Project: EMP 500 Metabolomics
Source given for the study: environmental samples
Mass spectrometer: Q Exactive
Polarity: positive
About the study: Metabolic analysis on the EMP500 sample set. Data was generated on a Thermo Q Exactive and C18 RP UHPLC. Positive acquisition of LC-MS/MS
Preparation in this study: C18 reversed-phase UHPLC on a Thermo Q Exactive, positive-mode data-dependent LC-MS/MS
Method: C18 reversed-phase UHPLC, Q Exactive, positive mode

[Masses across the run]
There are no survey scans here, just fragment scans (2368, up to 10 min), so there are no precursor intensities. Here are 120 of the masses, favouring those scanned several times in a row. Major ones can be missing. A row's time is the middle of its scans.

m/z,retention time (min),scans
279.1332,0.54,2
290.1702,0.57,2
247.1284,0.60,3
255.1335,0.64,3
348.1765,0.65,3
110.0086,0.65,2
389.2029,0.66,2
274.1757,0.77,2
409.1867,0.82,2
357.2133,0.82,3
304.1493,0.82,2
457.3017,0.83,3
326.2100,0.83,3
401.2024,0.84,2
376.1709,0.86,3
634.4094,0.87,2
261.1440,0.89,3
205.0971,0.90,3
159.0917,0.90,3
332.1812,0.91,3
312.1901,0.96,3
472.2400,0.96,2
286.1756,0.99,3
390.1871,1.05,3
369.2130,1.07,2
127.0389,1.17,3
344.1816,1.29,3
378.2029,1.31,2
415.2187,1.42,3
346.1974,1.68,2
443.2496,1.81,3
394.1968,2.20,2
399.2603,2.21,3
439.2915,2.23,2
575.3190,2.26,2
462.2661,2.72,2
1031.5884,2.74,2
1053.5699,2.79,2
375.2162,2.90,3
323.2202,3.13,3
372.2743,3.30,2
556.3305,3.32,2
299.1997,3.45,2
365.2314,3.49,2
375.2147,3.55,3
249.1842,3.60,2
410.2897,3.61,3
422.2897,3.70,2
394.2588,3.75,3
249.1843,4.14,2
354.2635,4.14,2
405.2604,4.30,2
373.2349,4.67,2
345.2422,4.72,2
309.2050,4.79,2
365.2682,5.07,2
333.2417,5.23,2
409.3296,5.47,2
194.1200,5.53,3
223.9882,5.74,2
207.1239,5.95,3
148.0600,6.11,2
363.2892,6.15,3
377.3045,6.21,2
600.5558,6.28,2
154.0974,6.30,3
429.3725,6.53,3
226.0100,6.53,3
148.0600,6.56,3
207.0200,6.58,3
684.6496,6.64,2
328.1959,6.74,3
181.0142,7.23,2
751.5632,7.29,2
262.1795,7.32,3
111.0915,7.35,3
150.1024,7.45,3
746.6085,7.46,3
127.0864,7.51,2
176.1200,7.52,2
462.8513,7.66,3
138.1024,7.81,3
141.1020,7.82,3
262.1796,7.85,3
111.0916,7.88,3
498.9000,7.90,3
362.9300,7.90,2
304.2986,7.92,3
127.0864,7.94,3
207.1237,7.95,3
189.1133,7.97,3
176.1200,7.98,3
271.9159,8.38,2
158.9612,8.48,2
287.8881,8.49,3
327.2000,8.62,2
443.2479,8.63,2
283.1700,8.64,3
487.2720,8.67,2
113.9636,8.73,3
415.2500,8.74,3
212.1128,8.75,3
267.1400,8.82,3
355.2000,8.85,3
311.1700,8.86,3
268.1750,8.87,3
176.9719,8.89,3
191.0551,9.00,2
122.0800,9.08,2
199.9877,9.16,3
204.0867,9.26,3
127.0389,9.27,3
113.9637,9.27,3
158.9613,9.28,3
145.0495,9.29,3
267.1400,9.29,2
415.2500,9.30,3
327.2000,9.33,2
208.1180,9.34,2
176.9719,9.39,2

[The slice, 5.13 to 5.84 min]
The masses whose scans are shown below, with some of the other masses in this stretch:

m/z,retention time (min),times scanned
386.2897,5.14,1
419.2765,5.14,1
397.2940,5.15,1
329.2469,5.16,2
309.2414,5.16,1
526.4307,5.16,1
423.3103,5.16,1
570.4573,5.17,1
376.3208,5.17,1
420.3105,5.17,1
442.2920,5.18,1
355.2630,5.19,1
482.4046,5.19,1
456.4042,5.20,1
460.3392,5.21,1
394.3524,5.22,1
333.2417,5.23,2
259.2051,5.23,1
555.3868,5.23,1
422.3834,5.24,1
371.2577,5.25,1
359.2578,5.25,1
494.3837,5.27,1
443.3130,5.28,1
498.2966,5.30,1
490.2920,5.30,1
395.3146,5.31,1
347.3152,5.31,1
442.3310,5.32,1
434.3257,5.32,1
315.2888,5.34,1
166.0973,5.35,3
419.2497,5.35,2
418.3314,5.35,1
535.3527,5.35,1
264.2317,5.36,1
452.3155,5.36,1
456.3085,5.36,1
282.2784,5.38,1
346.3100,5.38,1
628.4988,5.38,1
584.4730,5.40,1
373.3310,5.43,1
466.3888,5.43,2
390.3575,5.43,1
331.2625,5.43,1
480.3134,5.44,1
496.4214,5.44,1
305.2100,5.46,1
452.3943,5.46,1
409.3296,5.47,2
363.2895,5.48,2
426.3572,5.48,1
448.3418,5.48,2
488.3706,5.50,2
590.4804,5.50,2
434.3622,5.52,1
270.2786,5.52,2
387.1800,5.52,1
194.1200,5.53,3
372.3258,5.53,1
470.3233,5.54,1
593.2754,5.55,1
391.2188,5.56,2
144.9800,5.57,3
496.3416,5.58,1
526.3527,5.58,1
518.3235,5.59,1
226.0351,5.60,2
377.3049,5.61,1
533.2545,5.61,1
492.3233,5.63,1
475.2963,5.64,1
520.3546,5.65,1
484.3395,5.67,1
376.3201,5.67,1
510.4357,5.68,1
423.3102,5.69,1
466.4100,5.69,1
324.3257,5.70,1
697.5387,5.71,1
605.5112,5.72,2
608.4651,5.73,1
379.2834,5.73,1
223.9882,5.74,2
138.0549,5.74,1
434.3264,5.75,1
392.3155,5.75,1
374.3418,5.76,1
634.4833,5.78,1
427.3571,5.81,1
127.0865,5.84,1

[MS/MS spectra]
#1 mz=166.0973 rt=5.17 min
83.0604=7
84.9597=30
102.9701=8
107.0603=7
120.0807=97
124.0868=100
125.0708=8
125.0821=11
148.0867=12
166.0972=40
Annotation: C8H12N3O+; most likely C8H11N3O as [M+H]+. No structure assigned.

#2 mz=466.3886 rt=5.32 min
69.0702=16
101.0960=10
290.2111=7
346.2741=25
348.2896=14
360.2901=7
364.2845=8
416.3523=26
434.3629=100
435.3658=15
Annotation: C28H52NO4+; most likely C28H51NO4 as [M+H]+. No structure assigned.
Assigned peaks: m/z 69.0702 C5H9+ | m/z 101.0960 C6H13O+ | m/z 348.2896 C22H38NO2+ | m/z 364.2845 C22H38NO3+ | m/z 416.3523 C27H46NO2+ | m/z 434.3629 C27H48NO3+ loss of CH4O

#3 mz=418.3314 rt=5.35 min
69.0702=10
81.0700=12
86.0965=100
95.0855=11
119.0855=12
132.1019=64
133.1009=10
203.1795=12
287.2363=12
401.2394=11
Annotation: C26H44NO3+; most likely C26H43NO3 as [M+H]+. No structure assigned. Class: Carboxylic acids and derivatives.
Assigned peaks: m/z 69.0702 C5H9+ | m/z 81.0700 C6H9+ | m/z 86.0965 C5H12N+ | m/z 95.0855 C7H11+ | m/z 119.0855 C9H11+ | m/z 132.1019 C6H14NO2+ | m/z 133.1009 C10H13+ | m/z 203.1795 C15H23+ | m/z 287.2363 C20H31O+

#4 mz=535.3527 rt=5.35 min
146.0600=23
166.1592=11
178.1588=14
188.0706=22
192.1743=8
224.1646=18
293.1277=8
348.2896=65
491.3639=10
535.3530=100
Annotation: Mass differences fit CO2 to 491.3639. Small ions: 166.1592 C11H20N+. Candidate ion formulas, none certain: C33H47N2O4+, score 0.38.

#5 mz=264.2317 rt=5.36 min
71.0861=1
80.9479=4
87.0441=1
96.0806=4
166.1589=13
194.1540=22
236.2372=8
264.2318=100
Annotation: The ion is C17H30NO+.
Assigned peaks: m/z 71.0861 C5H11+ | m/z 96.0806 C6H10N+ | m/z 166.1589 C11H20N+ loss of C6H10O | m/z 194.1540 C12H20NO+ loss of C5H10 | m/z 236.2372 C16H30N+ loss of CO | m/z 264.2318 C17H30NO+ (precursor)

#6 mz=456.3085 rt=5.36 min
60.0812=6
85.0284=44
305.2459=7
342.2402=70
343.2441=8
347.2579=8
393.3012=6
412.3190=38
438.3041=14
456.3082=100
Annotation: Tentative composition C26H43NNaO4+. This ion alone may not settle the call.
Assigned peaks: m/z 60.0812 C3H10N+ | m/z 85.0284 C4H5O2+ | m/z 342.2402 C20H33NNaO2+ | m/z 347.2579 C22H35O3+ | m/z 393.3012 C24H41O4+ loss of C2H2NNa | m/z 412.3190 C25H43NNaO2+ loss of CO2 | m/z 456.3082 C26H43NNaO4+ (precursor)

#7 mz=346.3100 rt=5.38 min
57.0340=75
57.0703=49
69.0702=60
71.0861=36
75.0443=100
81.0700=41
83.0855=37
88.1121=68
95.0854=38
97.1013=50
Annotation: Tentative composition C23H40NO+.
Chance of each structure for C23H39NO [M+H]+: 0.32 N-pentyloctadeca-6,9,12,15-tetraenamide, CCC=CCC=CCC=CCC=CCCCCC(=O)NCCCCC | 0.03 N-[(5Z,8Z,11Z,14Z)-icosa-5,8,11,14-tetraenyl]propanamide, CCCCCC=CCC=CCC=CCC=CCCCCNC(=O)CC | 0.65 other
Assigned peaks: m/z 57.0340 C3H5O+ | m/z 57.0703 C4H9+ | m/z 69.0702 C5H9+ | m/z 71.0861 C5H11+ | m/z 81.0700 C6H9+ | m/z 83.0855 C6H11+ | m/z 88.1121 C5H14N+ | m/z 95.0854 C7H11+ | m/z 97.1013 C7H13+

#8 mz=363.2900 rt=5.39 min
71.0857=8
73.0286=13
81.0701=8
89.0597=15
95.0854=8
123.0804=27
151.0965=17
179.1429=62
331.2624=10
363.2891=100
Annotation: The ion is C23H39O3+.
Chance of each structure for C23H38O3 [M+H]+: 0.19 methyl 11-(3,4-dimethyl-5-pentylfuran-2-yl)undec-10-enoate, CCCCCc1oc(C=CCCCCCCCCC(=O)OC)c(C)c1C | 0.81 other
Assigned peaks: m/z 71.0857 C5H11+ | m/z 73.0286 C3H5O2+ | m/z 81.0701 C6H9+ | m/z 95.0854 C7H11+ | m/z 123.0804 C8H11O+ | m/z 179.1429 C12H19O+ | m/z 331.2624 C22H35O2+ loss of CH4O | m/z 363.2891 C23H39O3+ (precursor)

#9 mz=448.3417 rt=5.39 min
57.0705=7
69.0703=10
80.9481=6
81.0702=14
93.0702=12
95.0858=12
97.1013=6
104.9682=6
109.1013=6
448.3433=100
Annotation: The ion is C27H46NO4+. A better scan would help confirm this.
Assigned peaks: m/z 57.0705 C4H9+ | m/z 69.0703 C5H9+ | m/z 81.0702 C6H9+ | m/z 93.0702 C7H9+ | m/z 95.0858 C7H11+ | m/z 97.1013 C7H13+ | m/z 109.1013 C8H13+ | m/z 448.3433 C27H46NO4+ (precursor)

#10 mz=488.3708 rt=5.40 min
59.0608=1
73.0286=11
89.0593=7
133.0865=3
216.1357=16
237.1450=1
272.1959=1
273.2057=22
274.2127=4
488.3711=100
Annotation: Comes out with scan 2, and the two masses fit one molecule, C28H51NO4, as [M+H]+ there and [M+Na]+ here. From this scan alone: Tentative composition C30H50NO4+. A better scan would help confirm this.
Assigned peaks: m/z 73.0286 C3H5O2+ | m/z 273.2057 C15H29O4+ | m/z 488.3711 C30H50NO4+ (precursor)

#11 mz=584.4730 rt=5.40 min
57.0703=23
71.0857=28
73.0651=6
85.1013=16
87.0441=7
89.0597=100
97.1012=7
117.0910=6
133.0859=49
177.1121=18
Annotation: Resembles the [M+NH4]+ spectrum of Polidocanol (CCCCCCCCCCCCOCCOCCOCCOCCOCCOCCOCCOCCOCCO, m/z 600.4681); the precursor differs by -O. Ion C30H66NO9+, neutral C30H62O9. Reads as one oxygen fewer (a deoxy form). Treat the relationship as a lead only.
Assigned peaks: m/z 57.0703 C4H9+ | m/z 71.0857 C5H11+ | m/z 73.0651 C4H9O+ | m/z 85.1013 C6H13+ | m/z 87.0441 C4H7O2+ | m/z 89.0597 C4H9O2+ | m/z 97.1012 C7H13+ | m/z 117.0910 C6H13O2+ | m/z 133.0859 C6H13O3+ | m/z 177.1121 C8H17O4+

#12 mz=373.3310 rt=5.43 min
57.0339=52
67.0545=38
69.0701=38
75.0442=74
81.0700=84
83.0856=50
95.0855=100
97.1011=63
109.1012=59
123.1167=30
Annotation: Likely the lipid MG 19:0 (C22H44O4, [M+H]+).
Assigned peaks: m/z 57.0339 C3H5O+ | m/z 67.0545 C5H7+ | m/z 69.0701 C5H9+ | m/z 75.0442 C3H7O2+ | m/z 81.0700 C6H9+ | m/z 83.0856 C6H11+ | m/z 95.0855 C7H11+ | m/z 97.1011 C7H13+ | m/z 109.1012 C8H13+ | m/z 123.1167 C9H15+

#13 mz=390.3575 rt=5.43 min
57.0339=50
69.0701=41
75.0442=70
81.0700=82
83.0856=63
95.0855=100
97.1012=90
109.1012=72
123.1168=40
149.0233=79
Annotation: Elutes with scan 12, and together they fit one molecule, C22H44O4, as [M+H]+ there and [M+NH4]+ here. So this ion is probably C22H48NO4+.
Assigned peaks: m/z 57.0339 C3H5O+ | m/z 69.0701 C5H9+ | m/z 75.0442 C3H7O2+ | m/z 81.0700 C6H9+ | m/z 83.0856 C6H11+ | m/z 95.0855 C7H11+ | m/z 97.1012 C7H13+ | m/z 109.1012 C8H13+ | m/z 123.1168 C9H15+

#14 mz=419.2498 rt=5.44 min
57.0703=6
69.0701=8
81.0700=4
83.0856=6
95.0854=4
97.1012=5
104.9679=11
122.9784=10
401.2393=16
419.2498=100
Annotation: Mass differences fit H2O to 401.2393. Small ions: 97.1012 C7H13+, 95.0854 C7H11+, 83.0856 C6H11+, 81.0700 C6H9+, 69.0701 C5H9+, 57.0703 C4H9+.

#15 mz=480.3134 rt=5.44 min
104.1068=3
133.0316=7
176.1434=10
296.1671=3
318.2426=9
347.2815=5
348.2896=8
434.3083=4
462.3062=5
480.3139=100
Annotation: Tentative composition C27H46NO4S+.
Assigned peaks: m/z 104.1068 C5H14NO+ | m/z 133.0316 C5H9O2S+ | m/z 176.1434 C12H18N+ | m/z 296.1671 C16H26NO2S+ | m/z 318.2426 C20H32NO2+ | m/z 347.2815 C22H37NO2+• | m/z 348.2896 C22H38NO2+ | m/z 434.3083 C26H44NO2S+ loss of CH2O2 | m/z 480.3139 C27H46NO4S+ (precursor)

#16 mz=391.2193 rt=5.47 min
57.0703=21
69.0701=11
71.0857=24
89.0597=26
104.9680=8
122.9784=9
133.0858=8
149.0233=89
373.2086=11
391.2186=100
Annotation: Mass differences fit H2O to 373.2086. Small ions: 133.0858 C6H13O3+, 89.0597 C4H9O2+, 71.0857 C5H11+, 69.0701 C5H9+, 57.0703 C4H9+. Often a marker: 89.0597 (polyethylene glycol unit); isomers are possible. Candidate ion formulas, none certain: C19H32N2NaO5+, score 0.09. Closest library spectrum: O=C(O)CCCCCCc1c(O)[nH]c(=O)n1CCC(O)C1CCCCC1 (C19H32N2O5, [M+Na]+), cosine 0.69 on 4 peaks; too weak to name it.

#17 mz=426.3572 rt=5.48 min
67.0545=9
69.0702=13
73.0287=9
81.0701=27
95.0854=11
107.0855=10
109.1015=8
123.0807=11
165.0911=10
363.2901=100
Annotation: Tentative composition C25H48NO4+.
Assigned peaks: m/z 67.0545 C5H7+ | m/z 69.0702 C5H9+ | m/z 73.0287 C3H5O2+ | m/z 81.0701 C6H9+ | m/z 95.0854 C7H11+ | m/z 107.0855 C8H11+ | m/z 109.1015 C8H13+ | m/z 123.0807 C8H11O+ | m/z 165.0911 C10H13O2+ | m/z 363.2901 C23H39O3+

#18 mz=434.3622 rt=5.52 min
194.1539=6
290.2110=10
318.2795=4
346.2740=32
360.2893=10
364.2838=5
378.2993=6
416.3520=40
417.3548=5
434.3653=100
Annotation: The ion is C27H48NO3+.
Assigned peaks: m/z 194.1539 C12H20NO+ | m/z 290.2110 C18H28NO2+ | m/z 318.2795 C21H36NO+ | m/z 346.2740 C22H36NO2+ loss of C5H12O | m/z 360.2893 C23H38NO2+ loss of C4H10O | m/z 364.2838 C22H38NO3+ loss of C5H10 | m/z 378.2993 C23H40NO3+ loss of C4H8 | m/z 416.3520 C27H46NO2+ loss of H2O | m/z 434.3653 C27H48NO3+ (precursor)

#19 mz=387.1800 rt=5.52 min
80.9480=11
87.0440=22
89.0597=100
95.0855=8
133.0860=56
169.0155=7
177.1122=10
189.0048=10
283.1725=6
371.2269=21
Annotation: Tentative composition C22H27O6+.
Assigned peaks: m/z 87.0440 C4H7O2+ | m/z 95.0855 C7H11+

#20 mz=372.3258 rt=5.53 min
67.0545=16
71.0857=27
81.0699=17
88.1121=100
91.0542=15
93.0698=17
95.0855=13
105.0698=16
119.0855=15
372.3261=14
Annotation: The ion is C25H42NO+. Class: Fatty Acyls.
Chance of each structure: 0.07 amylamine-C20:5, CCC=CCC=CCC=CCC=CCC=CCCCC(=O)NCCCCC as [M+H]+ | 0.06 CCCCCNC(=O)CCCC=CCC=CCC=CC=CC(O)CCCCC as [M+H-H2O]+ (in silico) | 0.87 other
Assigned peaks: m/z 67.0545 C5H7+ | m/z 71.0857 C5H11+ | m/z 81.0699 C6H9+ | m/z 88.1121 C5H14N+ | m/z 91.0542 C7H7+ | m/z 93.0698 C7H9+ | m/z 95.0855 C7H11+ | m/z 105.0698 C8H9+ | m/z 119.0855 C9H11+ | m/z 372.3261 C25H42NO+ (precursor)

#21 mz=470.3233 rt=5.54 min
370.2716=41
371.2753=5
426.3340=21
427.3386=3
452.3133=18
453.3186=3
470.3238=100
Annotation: Mass differences fit H2O to 452.3133, CO2 to 426.3340. Candidate ion formulas, none certain: C24H44N3O6+, score 0.08.

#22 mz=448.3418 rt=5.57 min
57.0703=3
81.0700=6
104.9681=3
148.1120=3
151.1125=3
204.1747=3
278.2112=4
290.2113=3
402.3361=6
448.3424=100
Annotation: The ion is C27H46NO4+.
Assigned peaks: m/z 57.0703 C4H9+ | m/z 81.0700 C6H9+ | m/z 148.1120 C10H14N+ | m/z 151.1125 C10H15O+ | m/z 204.1747 C14H22N+ | m/z 278.2112 C17H28NO2+ | m/z 290.2113 C18H28NO2+ | m/z 402.3361 C26H44NO2+ loss of CH2O2 | m/z 448.3424 C27H46NO4+ (precursor)

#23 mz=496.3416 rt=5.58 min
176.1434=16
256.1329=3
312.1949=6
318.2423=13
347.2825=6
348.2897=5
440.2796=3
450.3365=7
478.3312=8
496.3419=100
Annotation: Tentative composition C31H46NO4+.
Assigned peaks: m/z 176.1434 C12H18N+ | m/z 256.1329 C16H18NO2+ | m/z 312.1949 C20H26NO2+ | m/z 318.2423 C20H32NO2+ | m/z 347.2825 C22H37NO2+• | m/z 348.2897 C22H38NO2+ | m/z 440.2796 C27H38NO4+ loss of C4H8 | m/z 450.3365 C30H44NO2+ loss of CH2O2 | m/z 478.3312 C31H44NO3+ loss of H2O | m/z 496.3419 C31H46NO4+ (precursor)

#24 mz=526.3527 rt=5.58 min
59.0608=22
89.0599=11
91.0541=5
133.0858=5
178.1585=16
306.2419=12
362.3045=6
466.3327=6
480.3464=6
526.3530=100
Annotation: Mass differences fit CH2O2 to 480.3464, C2H4O2 to 466.3327. Small ions: 133.0858 C6H13O3+, 91.0541 C7H7+, 89.0599 C4H9O2+, 59.0608 C2H7N2+. Often a marker: 133.0858 (polyethylene glycol unit), 91.0541 (benzyl or tropylium), 89.0599 (polyethylene glycol unit); isomers are possible.

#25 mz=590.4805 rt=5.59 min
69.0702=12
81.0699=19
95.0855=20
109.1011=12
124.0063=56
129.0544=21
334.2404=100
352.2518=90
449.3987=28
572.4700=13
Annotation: C33H68NO5S+; most likely C33H67NO5S as [M+H]+. No structure assigned. Class: Fatty Acyls.
Chance of each structure for C33H67NO5S [M+H]+: 0.13 2-(hexadecanoylamino)-3-hydroxyheptadecane-1-sulfonic acid, CCCCCCCCCCCCCCCC(=O)NC(CS(=O)(=O)O)C(O)CCCCCCCCCCCCCC | 0.03 CC(C)CCCCCCCCCCCCC(=O)NC(CS(=O)(=O)O)C(O)CCCCCCCCCCCC(C)C (in silico) | 0.84 other
Assigned peaks: m/z 69.0702 C5H9+ | m/z 81.0699 C6H9+ | m/z 95.0855 C7H11+ | m/z 109.1011 C8H13+ | m/z 124.0063 C2H6NO3S+ | m/z 129.0544 C6H9O3+ | m/z 334.2404 C17H36NO3S+ | m/z 352.2518 C17H38NO4S+ | m/z 572.4700 C33H66NO4S+ loss of H2O

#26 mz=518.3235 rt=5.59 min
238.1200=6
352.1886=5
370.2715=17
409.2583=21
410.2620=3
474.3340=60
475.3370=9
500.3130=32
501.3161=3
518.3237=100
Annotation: Mass differences fit H2O to 500.3130, CO2 to 474.3340. Candidate ion formulas, none certain: C24H50NNaO7P+, score 0.35; C31H45NNaO4+, score 0.12.

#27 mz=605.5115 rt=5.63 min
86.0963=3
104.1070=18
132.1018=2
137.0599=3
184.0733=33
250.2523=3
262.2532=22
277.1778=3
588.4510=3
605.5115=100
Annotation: Small ions: 132.1018 C6H14NO2+, 104.1070 C5H14NO+, 86.0963 C5H12N+. Often a marker: 104.1070 (choline); isomers are possible.

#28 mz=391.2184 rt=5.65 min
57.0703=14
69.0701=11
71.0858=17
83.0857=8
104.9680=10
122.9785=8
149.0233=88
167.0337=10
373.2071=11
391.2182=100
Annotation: Mass differences fit H2O to 373.2071. Small ions: 83.0857 C6H11+, 71.0858 C5H11+, 69.0701 C5H9+, 57.0703 C4H9+. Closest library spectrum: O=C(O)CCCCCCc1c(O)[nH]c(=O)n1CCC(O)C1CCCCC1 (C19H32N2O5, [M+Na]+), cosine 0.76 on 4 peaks; too weak to name it.

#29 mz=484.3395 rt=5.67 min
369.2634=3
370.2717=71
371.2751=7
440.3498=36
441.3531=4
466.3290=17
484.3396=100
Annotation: Tentative composition C28H47NNaO4+.
Assigned peaks: m/z 370.2717 C22H37NNaO2+ | m/z 440.3498 C27H47NNaO2+ loss of CO2 | m/z 466.3290 C28H45NNaO3+ loss of H2O | m/z 484.3396 C28H47NNaO4+ (precursor)

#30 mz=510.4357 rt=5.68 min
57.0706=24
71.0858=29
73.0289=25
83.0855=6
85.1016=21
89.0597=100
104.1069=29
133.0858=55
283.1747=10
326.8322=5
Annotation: The ion is C27H60NO7+.
Assigned peaks: m/z 57.0706 C4H9+ | m/z 71.0858 C5H11+ | m/z 73.0289 C3H5O2+ | m/z 83.0855 C6H11+ | m/z 85.1016 C6H13+ | m/z 283.1747 C12H27O7+

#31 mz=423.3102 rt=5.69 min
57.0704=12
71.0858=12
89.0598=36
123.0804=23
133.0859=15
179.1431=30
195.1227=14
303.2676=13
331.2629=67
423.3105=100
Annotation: Tentative composition C25H43O5+.
Assigned peaks: m/z 57.0704 C4H9+ | m/z 71.0858 C5H11+ | m/z 123.0804 C8H11O+ | m/z 179.1431 C12H19O+ | m/z 195.1227 C8H19O5+ | m/z 303.2676 C21H35O+ | m/z 331.2629 C22H35O2+ loss of C3H8O3 | m/z 423.3105 C25H43O5+ (precursor)

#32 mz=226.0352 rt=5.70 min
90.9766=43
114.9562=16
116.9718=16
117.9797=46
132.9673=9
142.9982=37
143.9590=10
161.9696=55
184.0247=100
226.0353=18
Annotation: Likely inorganic or metal-containing ion. A better scan would help confirm this.

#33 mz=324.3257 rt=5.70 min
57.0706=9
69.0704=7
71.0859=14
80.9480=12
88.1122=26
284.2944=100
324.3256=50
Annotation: The ion is C21H42NO+.
Assigned peaks: m/z 57.0706 C4H9+ | m/z 69.0704 C5H9+ | m/z 71.0859 C5H11+ | m/z 88.1122 C5H14N+ | m/z 284.2944 C18H38NO+ loss of C3H4 | m/z 324.3256 C21H42NO+ (precursor)

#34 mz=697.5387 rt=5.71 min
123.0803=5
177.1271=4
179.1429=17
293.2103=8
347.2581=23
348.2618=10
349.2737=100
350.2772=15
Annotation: Tentative composition C44H73O6+.
Assigned peaks: m/z 123.0803 C8H11O+ | m/z 177.1271 C12H17O+ | m/z 179.1429 C12H19O+ | m/z 293.2103 C18H29O3+ | m/z 347.2581 C22H35O3+ | m/z 349.2737 C22H37O3+

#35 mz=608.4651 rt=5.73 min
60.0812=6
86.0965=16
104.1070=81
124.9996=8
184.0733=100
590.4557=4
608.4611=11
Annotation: [M+H]+ of LPC 24:0, C32H66NO7P (rule-based lipid annotation).
Assigned peaks: m/z 60.0812 C3H10N+ | m/z 86.0965 C5H12N+ | m/z 104.1070 C5H14NO+ | m/z 124.9996 C2H6O4P+ | m/z 184.0733 C5H15NO4P+ | m/z 590.4557 C32H65NO6P+ loss of H2O | m/z 608.4611 C32H67NO7P+ (precursor)

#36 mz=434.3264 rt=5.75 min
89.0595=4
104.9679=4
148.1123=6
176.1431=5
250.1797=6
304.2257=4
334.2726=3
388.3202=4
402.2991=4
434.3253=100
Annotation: Tentative composition C26H44NO4+.
Assigned peaks: m/z 148.1123 C10H14N+ | m/z 176.1431 C12H18N+ | m/z 250.1797 C15H24NO2+ | m/z 304.2257 C19H30NO2+ | m/z 334.2726 C21H36NO2+ | m/z 388.3202 C25H42NO2+ loss of CH2O2 | m/z 402.2991 C25H40NO3+ loss of CH4O | m/z 434.3253 C26H44NO4+ (precursor)

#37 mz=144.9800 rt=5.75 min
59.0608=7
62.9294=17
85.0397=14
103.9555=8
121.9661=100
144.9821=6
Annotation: Likely inorganic or metal-containing ion. A better scan would help confirm this.

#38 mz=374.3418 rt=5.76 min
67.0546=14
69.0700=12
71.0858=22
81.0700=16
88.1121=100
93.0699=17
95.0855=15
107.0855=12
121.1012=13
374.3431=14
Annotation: C25H44NO+; most likely C25H43NO as [M+H]+. No structure assigned.
Chance of each structure for C25H43NO [M+H]+: 0.17 CCCCC=CCC=CCC=CCC=CCCCCC(=O)NCCCCC (in silico) | 0.83 other
Assigned peaks: m/z 67.0546 C5H7+ | m/z 69.0700 C5H9+ | m/z 71.0858 C5H11+ | m/z 81.0700 C6H9+ | m/z 88.1121 C5H14N+ | m/z 93.0699 C7H9+ | m/z 95.0855 C7H11+ | m/z 107.0855 C8H11+ | m/z 121.1012 C9H13+ | m/z 374.3431 C25H44NO+ (precursor)

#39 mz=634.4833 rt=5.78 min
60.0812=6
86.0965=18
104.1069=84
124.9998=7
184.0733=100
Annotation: C34H69NO7P+; most likely C34H68NO7P as [M+H]+. No structure assigned. Class: Glycerophospholipids.
Assigned peaks: m/z 60.0812 C3H10N+ | m/z 86.0965 C5H12N+ | m/z 104.1069 C5H14NO+ | m/z 124.9998 C2H6O4P+ | m/z 184.0733 C5H15NO4P+

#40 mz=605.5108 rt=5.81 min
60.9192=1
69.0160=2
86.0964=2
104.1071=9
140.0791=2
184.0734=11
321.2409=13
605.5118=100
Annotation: Small ions: 104.1071 C5H14NO+, 86.0964 C5H12N+. Often a marker: 104.1071 (choline); isomers are possible.

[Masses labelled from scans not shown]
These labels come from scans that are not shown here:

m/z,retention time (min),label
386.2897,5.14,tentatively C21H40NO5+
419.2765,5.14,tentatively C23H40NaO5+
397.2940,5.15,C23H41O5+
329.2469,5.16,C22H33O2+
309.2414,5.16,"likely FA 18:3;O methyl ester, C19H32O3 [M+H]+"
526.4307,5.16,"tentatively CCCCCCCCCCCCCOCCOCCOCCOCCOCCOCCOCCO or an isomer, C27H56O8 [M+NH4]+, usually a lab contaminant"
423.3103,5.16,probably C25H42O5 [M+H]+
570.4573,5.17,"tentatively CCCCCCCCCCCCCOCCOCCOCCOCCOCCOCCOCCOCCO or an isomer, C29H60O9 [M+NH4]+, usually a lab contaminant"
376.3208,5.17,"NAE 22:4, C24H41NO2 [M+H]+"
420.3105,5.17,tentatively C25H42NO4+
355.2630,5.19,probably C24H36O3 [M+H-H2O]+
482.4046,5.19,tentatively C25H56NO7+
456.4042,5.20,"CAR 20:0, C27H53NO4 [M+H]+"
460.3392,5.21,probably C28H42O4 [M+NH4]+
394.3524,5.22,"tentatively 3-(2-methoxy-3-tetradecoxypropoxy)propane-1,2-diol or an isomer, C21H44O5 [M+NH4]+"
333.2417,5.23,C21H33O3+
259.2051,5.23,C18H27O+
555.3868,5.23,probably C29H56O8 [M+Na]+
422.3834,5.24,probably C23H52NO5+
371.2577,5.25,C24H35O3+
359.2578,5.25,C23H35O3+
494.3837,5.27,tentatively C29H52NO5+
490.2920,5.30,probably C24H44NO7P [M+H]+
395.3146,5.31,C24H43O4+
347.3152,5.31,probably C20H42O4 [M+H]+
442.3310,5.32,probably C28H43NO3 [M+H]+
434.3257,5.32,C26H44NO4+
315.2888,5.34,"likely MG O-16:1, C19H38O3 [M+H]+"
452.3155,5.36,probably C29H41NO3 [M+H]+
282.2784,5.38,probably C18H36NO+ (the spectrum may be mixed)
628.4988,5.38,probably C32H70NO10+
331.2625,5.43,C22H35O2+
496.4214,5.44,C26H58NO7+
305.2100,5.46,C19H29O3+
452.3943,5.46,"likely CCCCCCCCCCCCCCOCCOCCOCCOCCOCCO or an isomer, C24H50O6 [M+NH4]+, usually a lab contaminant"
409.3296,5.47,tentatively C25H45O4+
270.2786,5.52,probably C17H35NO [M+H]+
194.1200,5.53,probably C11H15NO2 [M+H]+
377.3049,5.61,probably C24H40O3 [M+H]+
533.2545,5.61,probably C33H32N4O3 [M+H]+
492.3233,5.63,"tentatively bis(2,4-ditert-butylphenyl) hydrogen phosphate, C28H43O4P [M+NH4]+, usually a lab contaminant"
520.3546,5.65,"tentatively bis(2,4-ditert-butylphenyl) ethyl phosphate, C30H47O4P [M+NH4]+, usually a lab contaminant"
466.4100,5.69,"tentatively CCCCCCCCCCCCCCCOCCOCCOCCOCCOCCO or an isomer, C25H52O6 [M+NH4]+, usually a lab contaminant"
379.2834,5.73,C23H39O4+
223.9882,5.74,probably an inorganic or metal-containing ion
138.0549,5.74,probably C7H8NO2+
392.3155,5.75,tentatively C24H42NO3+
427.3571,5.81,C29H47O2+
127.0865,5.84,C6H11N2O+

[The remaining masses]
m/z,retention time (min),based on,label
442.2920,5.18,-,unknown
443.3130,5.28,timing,probably [M+H]+ of the molecule that gives 460.3392 (C28H42O4)
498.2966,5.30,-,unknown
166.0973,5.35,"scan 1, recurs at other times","probably C8H11N3O [M+H]+ (perhaps background, or a peak's tail)"
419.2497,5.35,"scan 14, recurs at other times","unknown (perhaps background, or a peak's tail)"
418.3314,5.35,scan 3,probably C26H43NO3 [M+H]+
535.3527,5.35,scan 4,unknown
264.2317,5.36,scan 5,C17H30NO+
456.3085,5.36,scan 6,tentatively C26H43NNaO4+
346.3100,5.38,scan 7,tentatively C23H40NO+
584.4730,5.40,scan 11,probably C30H62O9 [M+NH4]+
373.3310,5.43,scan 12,"likely MG 19:0, C22H44O4 [M+H]+"
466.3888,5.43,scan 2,probably C28H51NO4 [M+H]+
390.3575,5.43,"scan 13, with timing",probably [M+NH4]+ of the molecule that gives 373.3310 (likely MG 19:0)
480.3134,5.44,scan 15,tentatively C27H46NO4S+
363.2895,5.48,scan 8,C23H39O3+
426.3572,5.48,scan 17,tentatively C25H48NO4+
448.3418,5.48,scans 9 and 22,probably C27H46NO4+
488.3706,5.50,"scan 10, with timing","tentatively C30H50NO4+, though it may just be [M+Na]+ of the molecule that gives 466.3888 (C28H51NO4)"
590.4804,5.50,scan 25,probably C33H67NO5S [M+H]+
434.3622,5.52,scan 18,C27H48NO3+
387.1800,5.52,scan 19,tentatively C22H27O6+
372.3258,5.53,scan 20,C25H42NO+
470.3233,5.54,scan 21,unknown
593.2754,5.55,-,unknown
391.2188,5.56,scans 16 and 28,unknown
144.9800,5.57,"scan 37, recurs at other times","probably an inorganic or metal-containing ion (perhaps background, or a peak's tail)"
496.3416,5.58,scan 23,tentatively C31H46NO4+
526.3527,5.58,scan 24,unknown
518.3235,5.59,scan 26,unknown
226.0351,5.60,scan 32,probably an inorganic or metal-containing ion
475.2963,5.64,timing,"probably [M+H]+ of the molecule that gives 492.3233 (C28H43O4P), usually a lab contaminant"
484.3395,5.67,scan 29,tentatively C28H47NNaO4+
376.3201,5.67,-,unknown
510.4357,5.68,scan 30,C27H60NO7+
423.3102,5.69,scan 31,tentatively C25H43O5+
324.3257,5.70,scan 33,C21H42NO+
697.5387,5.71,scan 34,tentatively C44H73O6+
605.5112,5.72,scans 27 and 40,unknown
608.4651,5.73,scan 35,"LPC 24:0, C32H66NO7P [M+H]+"
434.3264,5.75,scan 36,tentatively C26H44NO4+
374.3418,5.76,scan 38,probably C25H43NO [M+H]+
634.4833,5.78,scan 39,probably C34H68NO7P [M+H]+

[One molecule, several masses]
- At 5.21 min, 2 masses probably come from one molecule, C28H42O4: 460.3392 [M+NH4]+ and 443.3130 [M+H]+.
- At 5.43 min, 2 masses probably come from one molecule, likely MG 19:0 (C22H44O4): 373.3310 [M+H]+ and 390.3575 [M+NH4]+.
- At 5.63 min, 2 masses probably come from one molecule, tentatively bis(2,4-ditert-butylphenyl) hydrogen phosphate (C28H43O4P), usually a lab contaminant: 492.3233 [M+NH4]+ and 475.2963 [M+H]+.